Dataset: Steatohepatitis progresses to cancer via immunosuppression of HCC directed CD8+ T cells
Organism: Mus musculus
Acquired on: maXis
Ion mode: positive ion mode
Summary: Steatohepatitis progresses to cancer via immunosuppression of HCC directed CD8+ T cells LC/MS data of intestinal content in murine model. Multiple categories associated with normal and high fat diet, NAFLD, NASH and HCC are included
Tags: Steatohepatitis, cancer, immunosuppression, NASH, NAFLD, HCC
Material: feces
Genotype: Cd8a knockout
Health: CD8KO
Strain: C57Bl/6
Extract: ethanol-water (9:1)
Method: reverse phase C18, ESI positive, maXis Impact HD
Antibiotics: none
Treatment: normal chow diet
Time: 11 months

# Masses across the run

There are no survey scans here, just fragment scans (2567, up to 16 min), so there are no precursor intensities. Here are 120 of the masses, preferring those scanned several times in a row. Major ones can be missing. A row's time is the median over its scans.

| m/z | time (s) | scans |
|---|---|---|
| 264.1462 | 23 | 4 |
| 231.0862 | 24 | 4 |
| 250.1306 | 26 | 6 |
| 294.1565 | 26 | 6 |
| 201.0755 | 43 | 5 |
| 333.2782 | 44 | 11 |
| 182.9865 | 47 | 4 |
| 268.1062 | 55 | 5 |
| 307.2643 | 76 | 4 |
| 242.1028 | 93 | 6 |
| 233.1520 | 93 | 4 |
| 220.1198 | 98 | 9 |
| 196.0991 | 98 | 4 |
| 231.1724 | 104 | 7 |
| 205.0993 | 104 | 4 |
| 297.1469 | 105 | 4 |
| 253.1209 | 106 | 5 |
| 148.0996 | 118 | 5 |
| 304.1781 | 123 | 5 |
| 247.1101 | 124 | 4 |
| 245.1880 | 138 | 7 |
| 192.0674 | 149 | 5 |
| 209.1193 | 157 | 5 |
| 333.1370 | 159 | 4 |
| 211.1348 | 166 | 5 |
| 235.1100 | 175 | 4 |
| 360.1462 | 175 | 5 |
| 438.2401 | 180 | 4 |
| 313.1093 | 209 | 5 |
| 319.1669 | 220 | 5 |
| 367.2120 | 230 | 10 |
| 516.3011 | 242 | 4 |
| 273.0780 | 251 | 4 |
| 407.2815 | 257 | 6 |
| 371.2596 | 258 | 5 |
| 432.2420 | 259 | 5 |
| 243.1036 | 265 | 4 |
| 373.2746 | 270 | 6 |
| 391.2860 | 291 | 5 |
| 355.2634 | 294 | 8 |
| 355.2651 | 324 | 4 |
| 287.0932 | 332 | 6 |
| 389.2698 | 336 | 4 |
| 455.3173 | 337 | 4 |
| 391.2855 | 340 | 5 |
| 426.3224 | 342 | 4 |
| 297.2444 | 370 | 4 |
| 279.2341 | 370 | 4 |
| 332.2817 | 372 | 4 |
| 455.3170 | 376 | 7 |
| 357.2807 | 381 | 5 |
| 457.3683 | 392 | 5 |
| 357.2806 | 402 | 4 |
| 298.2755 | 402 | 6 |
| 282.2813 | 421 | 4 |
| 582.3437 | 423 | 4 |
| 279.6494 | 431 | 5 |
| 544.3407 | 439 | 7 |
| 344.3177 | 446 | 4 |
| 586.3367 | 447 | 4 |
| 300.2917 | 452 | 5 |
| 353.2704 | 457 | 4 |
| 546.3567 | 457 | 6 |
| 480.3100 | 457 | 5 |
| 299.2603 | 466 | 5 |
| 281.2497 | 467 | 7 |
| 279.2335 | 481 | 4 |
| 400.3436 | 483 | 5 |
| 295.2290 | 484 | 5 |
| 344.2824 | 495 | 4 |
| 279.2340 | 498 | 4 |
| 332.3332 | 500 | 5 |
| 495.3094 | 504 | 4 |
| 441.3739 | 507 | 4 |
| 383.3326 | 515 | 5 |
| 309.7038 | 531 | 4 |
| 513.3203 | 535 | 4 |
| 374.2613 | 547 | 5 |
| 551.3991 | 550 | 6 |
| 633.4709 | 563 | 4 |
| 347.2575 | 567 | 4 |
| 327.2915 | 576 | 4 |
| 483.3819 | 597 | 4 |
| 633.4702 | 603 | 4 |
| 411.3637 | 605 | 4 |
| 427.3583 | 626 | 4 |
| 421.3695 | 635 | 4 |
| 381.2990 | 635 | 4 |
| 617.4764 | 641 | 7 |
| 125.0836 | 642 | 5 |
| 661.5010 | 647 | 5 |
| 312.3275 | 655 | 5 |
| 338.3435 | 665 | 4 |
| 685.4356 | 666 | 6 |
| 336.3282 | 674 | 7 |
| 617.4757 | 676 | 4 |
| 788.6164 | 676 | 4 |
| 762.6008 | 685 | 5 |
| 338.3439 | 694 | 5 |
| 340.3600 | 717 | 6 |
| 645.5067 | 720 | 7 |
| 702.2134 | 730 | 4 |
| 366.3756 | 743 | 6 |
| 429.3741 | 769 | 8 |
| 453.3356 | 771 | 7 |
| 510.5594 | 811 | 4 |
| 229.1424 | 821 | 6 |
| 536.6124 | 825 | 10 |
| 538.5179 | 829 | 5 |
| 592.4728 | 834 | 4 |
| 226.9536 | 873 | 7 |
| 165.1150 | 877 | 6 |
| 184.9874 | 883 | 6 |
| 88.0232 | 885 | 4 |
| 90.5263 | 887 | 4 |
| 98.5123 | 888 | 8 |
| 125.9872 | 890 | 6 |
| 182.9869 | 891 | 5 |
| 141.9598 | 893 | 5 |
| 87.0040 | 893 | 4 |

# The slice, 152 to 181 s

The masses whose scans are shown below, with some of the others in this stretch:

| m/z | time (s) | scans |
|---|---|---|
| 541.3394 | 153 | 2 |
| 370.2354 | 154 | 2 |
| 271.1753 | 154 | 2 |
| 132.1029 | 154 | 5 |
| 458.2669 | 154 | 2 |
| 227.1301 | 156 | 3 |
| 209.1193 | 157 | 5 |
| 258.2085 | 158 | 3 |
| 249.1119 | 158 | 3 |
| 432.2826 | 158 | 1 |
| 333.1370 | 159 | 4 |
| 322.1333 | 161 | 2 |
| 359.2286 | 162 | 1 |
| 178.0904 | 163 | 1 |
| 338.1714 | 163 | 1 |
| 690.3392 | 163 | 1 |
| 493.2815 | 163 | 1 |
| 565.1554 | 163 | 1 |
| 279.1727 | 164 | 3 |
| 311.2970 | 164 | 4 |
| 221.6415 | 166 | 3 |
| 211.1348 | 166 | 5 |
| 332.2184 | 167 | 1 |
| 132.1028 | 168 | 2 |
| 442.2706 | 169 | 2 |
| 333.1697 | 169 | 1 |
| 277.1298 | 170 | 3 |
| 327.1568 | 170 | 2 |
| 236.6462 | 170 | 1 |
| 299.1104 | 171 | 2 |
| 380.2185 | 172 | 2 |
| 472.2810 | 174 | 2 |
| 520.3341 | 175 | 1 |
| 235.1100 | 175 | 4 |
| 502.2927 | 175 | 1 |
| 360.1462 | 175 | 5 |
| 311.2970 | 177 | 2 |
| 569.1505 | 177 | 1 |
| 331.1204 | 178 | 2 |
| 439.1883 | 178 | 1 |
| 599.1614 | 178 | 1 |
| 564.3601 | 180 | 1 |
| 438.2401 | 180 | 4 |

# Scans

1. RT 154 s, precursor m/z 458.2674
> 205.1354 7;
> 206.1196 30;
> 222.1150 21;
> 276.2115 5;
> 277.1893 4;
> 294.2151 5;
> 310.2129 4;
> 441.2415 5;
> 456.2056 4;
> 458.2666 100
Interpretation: Likely formula C25H35N3O5 ([M+H]+, ion C25H36N3O5+). Confidence 0.91. Class: Phenols.
Peak formulas, by exact mass:
205.1354 = C12H17N2O+
206.1196 = C12H16NO2+
222.1150 = C12H16NO3+
276.2115 = C16H26N3O+
310.2129 = C16H28N3O3+
441.2415 = C25H33N2O5+ loss of NH3
458.2666 = C25H36N3O5+ (precursor)

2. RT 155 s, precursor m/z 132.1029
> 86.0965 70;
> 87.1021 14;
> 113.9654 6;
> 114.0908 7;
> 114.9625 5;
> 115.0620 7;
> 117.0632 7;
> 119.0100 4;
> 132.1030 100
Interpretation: Likely formula C6H13NO2 ([M+H]+, ion C6H14NO2+). Confidence 0.97. Class: Carboxylic acids and derivatives.
Peak formulas, by exact mass:
86.0965 = C5H12N+ loss of CH2O2
114.0908 = C6H12NO+ loss of H2O
132.1030 = C6H14NO2+ (precursor)
Ranked candidates for C6H13NO2 [M+H]+:
Leucine, CC(C)CC(N)C(=O)O 0.30
Isoleucine, CCC(C)C(N)C(=O)O 0.07
not listed 0.63

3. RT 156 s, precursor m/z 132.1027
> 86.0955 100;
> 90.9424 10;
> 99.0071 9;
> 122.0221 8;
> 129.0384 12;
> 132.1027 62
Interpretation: Likely formula C6H13NO2 ([M+H]+, ion C6H14NO2+). Confidence 0.95. Class: Carboxylic acids and derivatives.
Peak formulas, by exact mass:
86.0955 = C5H12N+ loss of CH2O2
132.1027 = C6H14NO2+ (precursor)

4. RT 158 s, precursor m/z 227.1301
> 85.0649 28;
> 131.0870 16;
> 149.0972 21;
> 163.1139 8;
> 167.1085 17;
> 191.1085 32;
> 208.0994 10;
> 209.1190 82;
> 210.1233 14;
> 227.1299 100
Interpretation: Likely 12-hydroxyjasmonic acid, O=C(O)CC1CCC(=O)C1CC=CCCO or a close isomer (C12H18O4, [M+H]+). Confidence 0.71.
Peak formulas, by exact mass:
85.0649 = C5H9O+
131.0870 = C10H11+
149.0972 = C10H13O+ loss of C2H6O3
163.1139 = C11H15O+ loss of CH2O2 + H2O
167.1085 = C10H15O2+ loss of C2H4O2
191.1085 = C12H15O2+ loss of 2 H2O
209.1190 = C12H17O3+ loss of H2O
227.1299 = C12H19O4+ (precursor)
Ranked candidates for C12H18O4 [M+H]+:
12-hydroxyjasmonic acid, O=C(O)CC1CCC(=O)C1CC=CCCO 0.46
4'-hydroxyjasmonic acid, CC(O)C=CCC1C(=O)CCC1CC(=O)O 0.03
not listed 0.51

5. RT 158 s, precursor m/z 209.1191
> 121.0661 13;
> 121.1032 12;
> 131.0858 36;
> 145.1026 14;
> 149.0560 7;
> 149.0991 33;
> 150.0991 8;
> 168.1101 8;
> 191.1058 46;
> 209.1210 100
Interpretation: Appears at about the same time as scan 4, and together they fit one molecule, C12H18O4, as [M+H]+ there and [M+H-H2O]+ here. The ion is then C12H17O3+.
Peak formulas, by exact mass:
121.0661 = C8H9O+ loss of C4H8O2
121.1032 = C9H13+ loss of C3H4O3
131.0858 = C10H11+ loss of C2H6O3
145.1026 = C11H13+ loss of CH2O2 + H2O
191.1058 = C12H15O2+ loss of H2O

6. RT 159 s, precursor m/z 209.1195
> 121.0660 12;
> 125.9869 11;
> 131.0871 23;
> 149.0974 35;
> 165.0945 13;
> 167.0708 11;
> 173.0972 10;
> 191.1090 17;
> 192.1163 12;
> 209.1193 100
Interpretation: Comes out with scan 4, and together they fit one molecule, C12H18O4, as [M+H]+ there and [M+H-H2O]+ here. So this ion is probably C12H17O3+.
Peak formulas, by exact mass:
121.0660 = C8H9O+ loss of C4H8O2
131.0871 = C10H11+ loss of C2H6O3
149.0974 = C10H13O+ loss of C2H4O2
167.0708 = C9H11O3+ loss of C3H6
173.0972 = C12H13O+ loss of 2 H2O
191.1090 = C12H15O2+ loss of H2O
209.1193 = C12H17O3+ (precursor)

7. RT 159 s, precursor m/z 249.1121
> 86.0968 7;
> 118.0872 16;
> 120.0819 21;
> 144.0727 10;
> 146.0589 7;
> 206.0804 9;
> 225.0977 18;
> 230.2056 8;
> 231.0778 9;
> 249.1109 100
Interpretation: Comes out with scan 4, and together they fit one molecule, C12H18O4, as [M+H]+ there and [M+Na]+ here. From this scan alone: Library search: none. Formula: undetermined. Fragments with one fitting formula: 120.0819 C8H10N+, 118.0872 C5H12NO2+, 86.0968 C5H12N+. Possible markers: 120.0819 (phenylalanine immonium), 86.0968 (leucine or isoleucine immonium).

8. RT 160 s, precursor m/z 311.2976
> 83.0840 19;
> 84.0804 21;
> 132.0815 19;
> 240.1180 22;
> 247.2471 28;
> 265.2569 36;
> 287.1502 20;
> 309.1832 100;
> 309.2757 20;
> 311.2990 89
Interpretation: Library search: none. Formula: undetermined. Mass differences fit C2H6O to 265.2569. Fragments with one fitting formula: 84.0804 C5H10N+. Possible markers: 84.0804 (lysine or pipecolate immonium).

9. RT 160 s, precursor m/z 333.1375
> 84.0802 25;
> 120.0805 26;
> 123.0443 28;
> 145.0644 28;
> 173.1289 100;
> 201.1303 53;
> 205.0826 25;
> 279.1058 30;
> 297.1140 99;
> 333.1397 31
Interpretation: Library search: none. Candidate ion formulas, none certain: C18H22ClN2O2+ 0.26. Mass differences fit 3 H2O to 279.1058. Fragments with one fitting formula: 84.0802 C5H10N+. Possible markers: 84.0802 (lysine or pipecolate immonium).

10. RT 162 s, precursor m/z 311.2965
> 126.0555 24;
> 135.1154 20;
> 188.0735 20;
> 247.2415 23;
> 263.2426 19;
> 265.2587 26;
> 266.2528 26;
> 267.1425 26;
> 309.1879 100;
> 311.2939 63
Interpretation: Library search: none. Formula: undetermined.

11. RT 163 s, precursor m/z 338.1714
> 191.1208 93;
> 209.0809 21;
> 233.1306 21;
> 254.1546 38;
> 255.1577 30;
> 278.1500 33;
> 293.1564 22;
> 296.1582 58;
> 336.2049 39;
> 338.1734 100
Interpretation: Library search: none. Formula: undetermined. Mass differences fit C2H4O2 to 278.1500.

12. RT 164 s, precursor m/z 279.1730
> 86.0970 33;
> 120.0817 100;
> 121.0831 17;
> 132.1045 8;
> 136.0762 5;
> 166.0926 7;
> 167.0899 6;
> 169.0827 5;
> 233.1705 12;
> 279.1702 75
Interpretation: Likely formula C15H22N2O3 ([M+H]+, ion C15H23N2O3+). A better scan would help confirm this. Confidence 0.78.
Peak formulas, by exact mass:
86.0970 = C5H12N+
120.0817 = C8H10N+
132.1045 = C6H14NO2+
136.0762 = C8H10NO+
279.1702 = C15H23N2O3+ (precursor)

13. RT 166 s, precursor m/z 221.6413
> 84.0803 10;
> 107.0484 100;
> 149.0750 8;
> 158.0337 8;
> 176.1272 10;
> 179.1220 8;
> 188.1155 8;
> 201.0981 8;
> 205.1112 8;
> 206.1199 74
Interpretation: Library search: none. Formula: undetermined.

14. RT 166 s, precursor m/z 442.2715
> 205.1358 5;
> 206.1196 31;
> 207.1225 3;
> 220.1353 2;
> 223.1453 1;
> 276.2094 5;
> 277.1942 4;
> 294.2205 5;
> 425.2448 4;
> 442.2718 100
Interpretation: Likely formula C25H35N3O4 ([M+H]+, ion C25H36N3O4+). Confidence 0.88. Class: Phenols.
Peak formulas, by exact mass:
205.1358 = C12H17N2O+
206.1196 = C12H16NO2+
220.1353 = C13H18NO2+
223.1453 = C12H19N2O2+
276.2094 = C16H26N3O+
425.2448 = C25H33N2O4+ loss of NH3
442.2718 = C25H36N3O4+ (precursor)
Ranked candidates for C25H35N3O4 [M+H]+:
NCCCCN(CCCNC(=O)CCc1ccc(O)cc1)C(=O)CCc1ccc(O)cc1 (in silico) 0.11
O=C(CCc1ccc(O)cc1)NCCCCNCCCNC(=O)CCc1ccc(O)cc1 (in silico) 0.05
not listed 0.84

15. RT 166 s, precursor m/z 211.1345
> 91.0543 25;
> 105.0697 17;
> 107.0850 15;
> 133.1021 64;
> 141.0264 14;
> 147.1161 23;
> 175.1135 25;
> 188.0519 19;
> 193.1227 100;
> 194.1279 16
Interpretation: Composition C12H19O3+; not identified further. Confidence 1.00.
Peak formulas, by exact mass:
91.0543 = C7H7+
105.0697 = C8H9+
107.0850 = C8H11+
133.1021 = C10H13+ loss of C2H6O3
147.1161 = C11H15+ loss of CH2O2 + H2O
175.1135 = C12H15O+ loss of 2 H2O
193.1227 = C12H17O2+ loss of H2O
Ranked candidates for C12H18O3 [M+H]+:
Jasmonic acid, CCC=CCC1C(=O)CCC1CC(=O)O 0.07
Botryosphaerinone, CCC=CCC1CC(=O)CC1CC(=O)O 0.04
3-[(E)-oct-1-enyl]oxolane-2,5-dione, CCCCCCC=CC1CC(=O)OC1=O 0.03
not listed 0.86

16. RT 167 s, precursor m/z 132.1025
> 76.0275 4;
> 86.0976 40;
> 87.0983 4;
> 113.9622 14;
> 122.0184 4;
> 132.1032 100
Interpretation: [M+H]+ of C6H13NO2; a weak lead is Leucine, CC(C)CC(N)C(=O)O or something close to it. Confidence 0.61. Class: Carboxylic acids and derivatives.
Peak formulas, by exact mass:
86.0976 = C5H12N+ loss of CH2O2
132.1032 = C6H14NO2+ (precursor)

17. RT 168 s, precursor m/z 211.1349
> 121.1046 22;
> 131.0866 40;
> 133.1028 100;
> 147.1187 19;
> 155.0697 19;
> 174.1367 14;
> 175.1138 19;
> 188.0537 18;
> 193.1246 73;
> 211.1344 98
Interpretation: Composition C12H19O3+; not identified further. Confidence 1.00.
Peak formulas, by exact mass:
131.0866 = C10H11+
133.1028 = C10H13+ loss of C2H6O3
147.1187 = C11H15+ loss of CH2O2 + H2O
155.0697 = C8H11O3+ loss of C4H8
175.1138 = C12H15O+ loss of 2 H2O
193.1246 = C12H17O2+ loss of H2O
211.1344 = C12H19O3+ (precursor)
Ranked candidates for C12H18O3 [M+H]+:
Jasmonic acid, CCC=CCC1C(=O)CCC1CC(=O)O 0.10
CC1(C)C2CC(O)C3(CCC(=O)O3)CC21 0.05
not listed 0.85

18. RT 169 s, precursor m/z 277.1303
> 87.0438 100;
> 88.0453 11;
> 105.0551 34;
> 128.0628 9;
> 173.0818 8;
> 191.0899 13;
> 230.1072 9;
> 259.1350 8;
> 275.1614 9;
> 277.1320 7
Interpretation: Ion formula probably C12H21O7+. Confidence 0.58.
Peak formulas, by exact mass:
87.0438 = C4H7O2+
105.0551 = C4H9O3+
173.0818 = C8H13O4+
277.1320 = C12H21O7+ (precursor)
Ranked candidates for C12H20O7 [M+H]+:
3R-[3R-(3R-Hydroxybutyryloxy)-butyryloxy)buteric acid, CC(O)CC(=O)OC(C)CC(=O)OC(C)CC(=O)O 0.38
not listed 0.62

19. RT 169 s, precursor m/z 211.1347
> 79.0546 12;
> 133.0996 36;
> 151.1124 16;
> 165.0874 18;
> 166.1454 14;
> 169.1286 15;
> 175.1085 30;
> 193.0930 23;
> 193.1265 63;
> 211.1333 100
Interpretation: Ion formula probably C12H19O3+.

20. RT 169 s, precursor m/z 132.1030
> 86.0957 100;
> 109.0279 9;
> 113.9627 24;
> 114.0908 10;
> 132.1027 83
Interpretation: Likely formula C6H13NO2 ([M+H]+, ion C6H14NO2+). Confidence 0.95.
Peak formulas, by exact mass:
86.0957 = C5H12N+ loss of CH2O2
114.0908 = C6H12NO+ loss of H2O
132.1027 = C6H14NO2+ (precursor)
Ranked candidates for C6H13NO2 [M+H]+:
Leucine, CC(C)CC(N)C(=O)O 0.30
Isoleucine, CCC(C)C(N)C(=O)O 0.06
(2-amino-3-methylbutan-2-yl) formate, CC(C)C(C)(N)OC=O 0.03
not listed 0.61

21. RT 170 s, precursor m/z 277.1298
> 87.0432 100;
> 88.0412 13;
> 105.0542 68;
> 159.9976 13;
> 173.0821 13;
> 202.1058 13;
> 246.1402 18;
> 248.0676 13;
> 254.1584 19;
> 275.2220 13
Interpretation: Ion formula probably C12H21O7+. Confidence 0.58.
Peak formulas, by exact mass:
87.0432 = C4H7O2+
105.0542 = C4H9O3+
173.0821 = C8H13O4+
Ranked candidates for C12H20O7 [M+H]+:
3R-[3R-(3R-Hydroxybutyryloxy)-butyryloxy)buteric acid, CC(O)CC(=O)OC(C)CC(=O)OC(C)CC(=O)O 0.38
not listed 0.62

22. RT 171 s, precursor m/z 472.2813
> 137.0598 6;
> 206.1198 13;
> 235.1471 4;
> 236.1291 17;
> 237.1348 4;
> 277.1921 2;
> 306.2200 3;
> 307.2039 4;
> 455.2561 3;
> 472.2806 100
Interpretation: Ion formula probably C26H38N3O5+. Confidence 0.64.
Peak formulas, by exact mass:
137.0598 = C8H9O2+
206.1198 = C12H16NO2+
236.1291 = C13H18NO3+
277.1921 = C16H25N2O2+
455.2561 = C26H35N2O5+ loss of NH3
472.2806 = C26H38N3O5+ (precursor)
Ranked candidates for C26H37N3O5 [M+H]+:
COc1cc(CCC(=O)NCCCN(CCCCN)C(=O)CCc2ccc(O)cc2)ccc1O (in silico) 0.07
COc1cc(CCC(=O)NCCCCNCCCNC(=O)CCc2ccc(O)cc2)ccc1O (in silico) 0.03
not listed 0.90

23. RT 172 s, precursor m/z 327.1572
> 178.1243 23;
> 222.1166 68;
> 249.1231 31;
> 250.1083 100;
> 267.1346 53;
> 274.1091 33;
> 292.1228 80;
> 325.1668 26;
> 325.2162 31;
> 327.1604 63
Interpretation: Ion formula probably C15H23N2O6+. A better scan would help confirm this. Confidence 0.74.
Peak formulas, by exact mass:
178.1243 = C11H16NO+
249.1231 = C13H17N2O3+ loss of C2H6O3
250.1083 = C13H16NO4+ loss of C2H7NO2
267.1346 = C13H19N2O4+ loss of C2H4O2
274.1091 = C15H16NO4+ loss of 2 H2O + NH3
292.1228 = C15H18NO5+ loss of H2O + NH3
327.1604 = C15H23N2O6+ (precursor)

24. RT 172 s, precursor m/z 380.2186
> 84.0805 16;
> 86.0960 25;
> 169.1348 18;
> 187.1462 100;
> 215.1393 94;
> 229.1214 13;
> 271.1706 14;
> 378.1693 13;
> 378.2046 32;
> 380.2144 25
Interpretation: Likely formula C19H29N3O5 ([M+H]+, ion C19H30N3O5+). A better scan would help confirm this. Confidence 0.79.
Peak formulas, by exact mass:
84.0805 = C5H10N+
86.0960 = C5H12N+
169.1348 = C9H17N2O+
187.1462 = C9H19N2O2+
215.1393 = C10H19N2O3+
271.1706 = C18H23O2+
Ranked candidates for C19H29N3O5 [M+H]+:
Thr-Leu-Phe, CC(C)CC(NC(=O)C(N)C(C)O)C(=O)NC(Cc1ccccc1)C(=O)O 0.18
Thr-Ile-Phe, CCC(C)C(NC(=O)C(N)C(C)O)C(=O)NC(Cc1ccccc1)C(=O)O 0.17
Leu-Thr-Phe, CC(C)CC(N)C(=O)NC(C(=O)NC(Cc1ccccc1)C(=O)O)C(C)O 0.03
not listed 0.62

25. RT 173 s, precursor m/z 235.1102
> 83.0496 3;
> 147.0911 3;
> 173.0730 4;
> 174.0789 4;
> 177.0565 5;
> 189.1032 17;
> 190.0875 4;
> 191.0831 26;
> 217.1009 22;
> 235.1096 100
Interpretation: Likely formula C12H14N2O3 ([M+H]+, ion C12H15N2O3+). A better scan would help confirm this. Confidence 0.75.
Peak formulas, by exact mass:
83.0496 = C5H7O+
147.0911 = C9H11N2+ loss of C3H4O3
173.0730 = C10H9N2O+ loss of C2H6O2
177.0565 = C10H9O3+ loss of C2H6N2
189.1032 = C11H13N2O+ loss of CH2O2
190.0875 = C11H12NO2+ loss of CH3NO
191.0831 = C10H11N2O2+ loss of C2H4O
217.1009 = C12H13N2O2+ loss of H2O
235.1096 = C12H15N2O3+ (precursor)

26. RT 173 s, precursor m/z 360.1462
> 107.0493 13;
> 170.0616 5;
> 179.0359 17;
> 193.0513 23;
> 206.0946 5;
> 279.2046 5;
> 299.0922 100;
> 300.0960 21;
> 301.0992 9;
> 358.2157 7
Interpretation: Ion formula probably C19H22NO6+. A better scan would help confirm this. Confidence 0.80.
Peak formulas, by exact mass:
107.0493 = C7H7O+
170.0616 = C11H8NO+
179.0359 = C9H7O4+
193.0513 = C10H9O4+
299.0922 = C17H15O5+ loss of C2H7NO

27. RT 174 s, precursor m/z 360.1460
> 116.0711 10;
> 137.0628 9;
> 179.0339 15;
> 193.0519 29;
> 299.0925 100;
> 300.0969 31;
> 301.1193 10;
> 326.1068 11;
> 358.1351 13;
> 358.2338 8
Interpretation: Ion formula probably C19H22NO6+. Confidence 0.58.
Peak formulas, by exact mass:
116.0711 = C5H10NO2+
179.0339 = C9H7O4+
193.0519 = C10H9O4+
299.0925 = C17H15O5+ loss of C2H7NO
326.1068 = C18H16NO5+

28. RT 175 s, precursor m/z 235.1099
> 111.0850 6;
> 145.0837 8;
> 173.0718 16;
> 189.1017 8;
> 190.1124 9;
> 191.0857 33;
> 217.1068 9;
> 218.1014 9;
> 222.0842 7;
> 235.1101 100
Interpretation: Ion formula probably C12H15N2O3+. A better scan would help confirm this.

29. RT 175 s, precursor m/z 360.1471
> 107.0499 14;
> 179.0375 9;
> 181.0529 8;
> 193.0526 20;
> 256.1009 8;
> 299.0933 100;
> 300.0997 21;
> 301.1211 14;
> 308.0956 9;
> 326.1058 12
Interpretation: Ion formula probably C19H22NO6+. A better scan would help confirm this. Confidence 0.78.
Peak formulas, by exact mass:
107.0499 = C7H7O+
256.1009 = C15H14NO3+
299.0933 = C17H15O5+ loss of C2H7NO
308.0956 = C18H14NO4+
326.1058 = C18H16NO5+

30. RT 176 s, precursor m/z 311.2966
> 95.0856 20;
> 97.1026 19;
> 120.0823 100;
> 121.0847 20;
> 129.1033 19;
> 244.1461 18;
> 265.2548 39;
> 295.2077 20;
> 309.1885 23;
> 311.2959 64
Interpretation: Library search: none. Formula: undetermined. Mass differences fit C2H6O to 265.2548. Fragments with one fitting formula: 97.1026 C7H13+.

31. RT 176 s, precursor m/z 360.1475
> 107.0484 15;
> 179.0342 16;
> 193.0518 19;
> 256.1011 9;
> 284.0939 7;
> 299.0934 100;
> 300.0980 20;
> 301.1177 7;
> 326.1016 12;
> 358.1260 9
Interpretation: Ion formula probably C19H22NO6+. A better scan would help confirm this. Confidence 0.71.
Peak formulas, by exact mass:
107.0484 = C7H7O+
179.0342 = C9H7O4+
193.0518 = C10H9O4+
256.1011 = C15H14NO3+
284.0939 = C16H14NO4+ loss of C3H8O2
299.0934 = C17H15O5+ loss of C2H7NO
326.1016 = C18H16NO5+

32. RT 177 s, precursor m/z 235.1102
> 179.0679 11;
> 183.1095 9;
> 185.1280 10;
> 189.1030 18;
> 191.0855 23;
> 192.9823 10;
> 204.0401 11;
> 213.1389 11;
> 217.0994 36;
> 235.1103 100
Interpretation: Composition C12H15N2O3+; not identified further. A better scan would help confirm this.

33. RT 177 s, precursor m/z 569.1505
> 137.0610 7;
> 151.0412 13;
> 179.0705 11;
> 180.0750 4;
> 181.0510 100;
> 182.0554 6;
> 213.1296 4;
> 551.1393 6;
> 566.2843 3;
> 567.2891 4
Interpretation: Likely formula C25H28O15 ([M+H]+, ion C25H29O15+). Confidence 0.81.
Peak formulas, by exact mass:
137.0610 = C8H9O2+
151.0412 = C8H7O3+
179.0705 = C10H11O3+
181.0510 = C9H9O4+
213.1296 = C15H17O+
551.1393 = C25H27O14+ loss of H2O
Ranked candidates for C25H28O15 [M+H]+:
Tarenninoside A, COc1cc(C(=O)OCC2OC(OC3OC=C(C(=O)O)C4CC=C(C(=O)O)C34)C(O)C(O)C2O)cc(OC)c1O 0.10
not listed 0.90

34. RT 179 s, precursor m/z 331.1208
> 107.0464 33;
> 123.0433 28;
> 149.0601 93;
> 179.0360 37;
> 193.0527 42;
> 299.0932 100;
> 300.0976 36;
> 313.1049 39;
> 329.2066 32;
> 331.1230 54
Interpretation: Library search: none. Formula: undetermined. Mass differences fit CH4O to 299.0932.

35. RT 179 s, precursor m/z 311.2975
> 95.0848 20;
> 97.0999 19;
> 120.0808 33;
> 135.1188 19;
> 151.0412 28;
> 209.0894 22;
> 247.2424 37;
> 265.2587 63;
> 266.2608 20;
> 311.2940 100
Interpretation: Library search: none. Formula: undetermined. Fragments with one fitting formula: 97.0999 C7H13+.

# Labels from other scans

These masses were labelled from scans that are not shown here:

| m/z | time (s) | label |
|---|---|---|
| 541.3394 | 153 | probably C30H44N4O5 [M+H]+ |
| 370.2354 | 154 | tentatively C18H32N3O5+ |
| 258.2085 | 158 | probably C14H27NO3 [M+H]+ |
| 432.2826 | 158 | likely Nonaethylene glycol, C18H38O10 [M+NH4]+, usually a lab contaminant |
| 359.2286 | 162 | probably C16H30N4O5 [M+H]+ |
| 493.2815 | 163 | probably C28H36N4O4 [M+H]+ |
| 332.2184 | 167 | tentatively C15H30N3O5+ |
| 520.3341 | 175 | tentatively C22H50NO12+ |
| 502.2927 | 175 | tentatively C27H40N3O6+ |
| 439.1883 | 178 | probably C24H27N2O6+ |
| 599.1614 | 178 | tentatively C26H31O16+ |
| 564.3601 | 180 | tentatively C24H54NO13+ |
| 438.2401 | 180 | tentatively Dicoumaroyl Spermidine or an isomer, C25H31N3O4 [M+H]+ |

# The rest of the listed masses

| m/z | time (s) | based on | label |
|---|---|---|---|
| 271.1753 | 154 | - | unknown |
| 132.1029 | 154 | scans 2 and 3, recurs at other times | probably C6H13NO2 [M+H]+ (perhaps background, or a peak's tail) |
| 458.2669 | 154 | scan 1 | probably C25H35N3O5 [M+H]+ |
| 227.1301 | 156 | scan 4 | likely 12-hydroxyjasmonic acid or an isomer, C12H18O4 [M+H]+ |
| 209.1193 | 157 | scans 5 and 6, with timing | probably [M+H-H2O]+ of the molecule that gives 227.1301 (likely 12-hydroxyjasmonic acid or an isomer) |
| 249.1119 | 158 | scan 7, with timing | probably [M+Na]+ of the molecule that gives 227.1301 (likely 12-hydroxyjasmonic acid or an isomer) |
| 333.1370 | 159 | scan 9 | unknown |
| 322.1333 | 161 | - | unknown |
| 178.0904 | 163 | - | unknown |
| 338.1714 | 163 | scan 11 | unknown |
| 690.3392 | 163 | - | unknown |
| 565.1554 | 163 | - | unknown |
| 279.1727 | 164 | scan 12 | probably C15H22N2O3 [M+H]+ |
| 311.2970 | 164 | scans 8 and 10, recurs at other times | unknown (perhaps background, or a peak's tail) |
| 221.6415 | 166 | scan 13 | unknown |
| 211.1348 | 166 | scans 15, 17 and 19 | C12H19O3+ |
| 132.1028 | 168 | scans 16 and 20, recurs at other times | tentatively Leucine or an isomer, C6H13NO2 [M+H]+ (perhaps background, or a peak's tail) |
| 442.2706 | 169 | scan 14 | probably C25H35N3O4 [M+H]+ |
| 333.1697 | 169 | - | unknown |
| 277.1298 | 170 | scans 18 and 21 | tentatively C12H21O7+ |
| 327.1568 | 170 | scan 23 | tentatively C15H23N2O6+ |
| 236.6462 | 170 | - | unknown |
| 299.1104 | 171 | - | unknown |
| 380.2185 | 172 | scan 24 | probably C19H29N3O5 [M+H]+ |
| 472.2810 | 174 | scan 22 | tentatively C26H38N3O5+ |
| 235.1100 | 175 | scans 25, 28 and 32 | probably C12H14N2O3 [M+H]+ |
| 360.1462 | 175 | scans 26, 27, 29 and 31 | tentatively C19H22NO6+ |
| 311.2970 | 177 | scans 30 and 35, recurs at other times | unknown (perhaps background, or a peak's tail) |
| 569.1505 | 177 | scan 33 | probably C25H28O15 [M+H]+ |
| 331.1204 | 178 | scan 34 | unknown |

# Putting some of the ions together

- At 156 s, 3 masses probably come from one molecule, likely 12-hydroxyjasmonic acid or an isomer (C12H18O4): 227.1301 [M+H]+, 249.1119 [M+Na]+ and 209.1193 [M+H-H2O]+.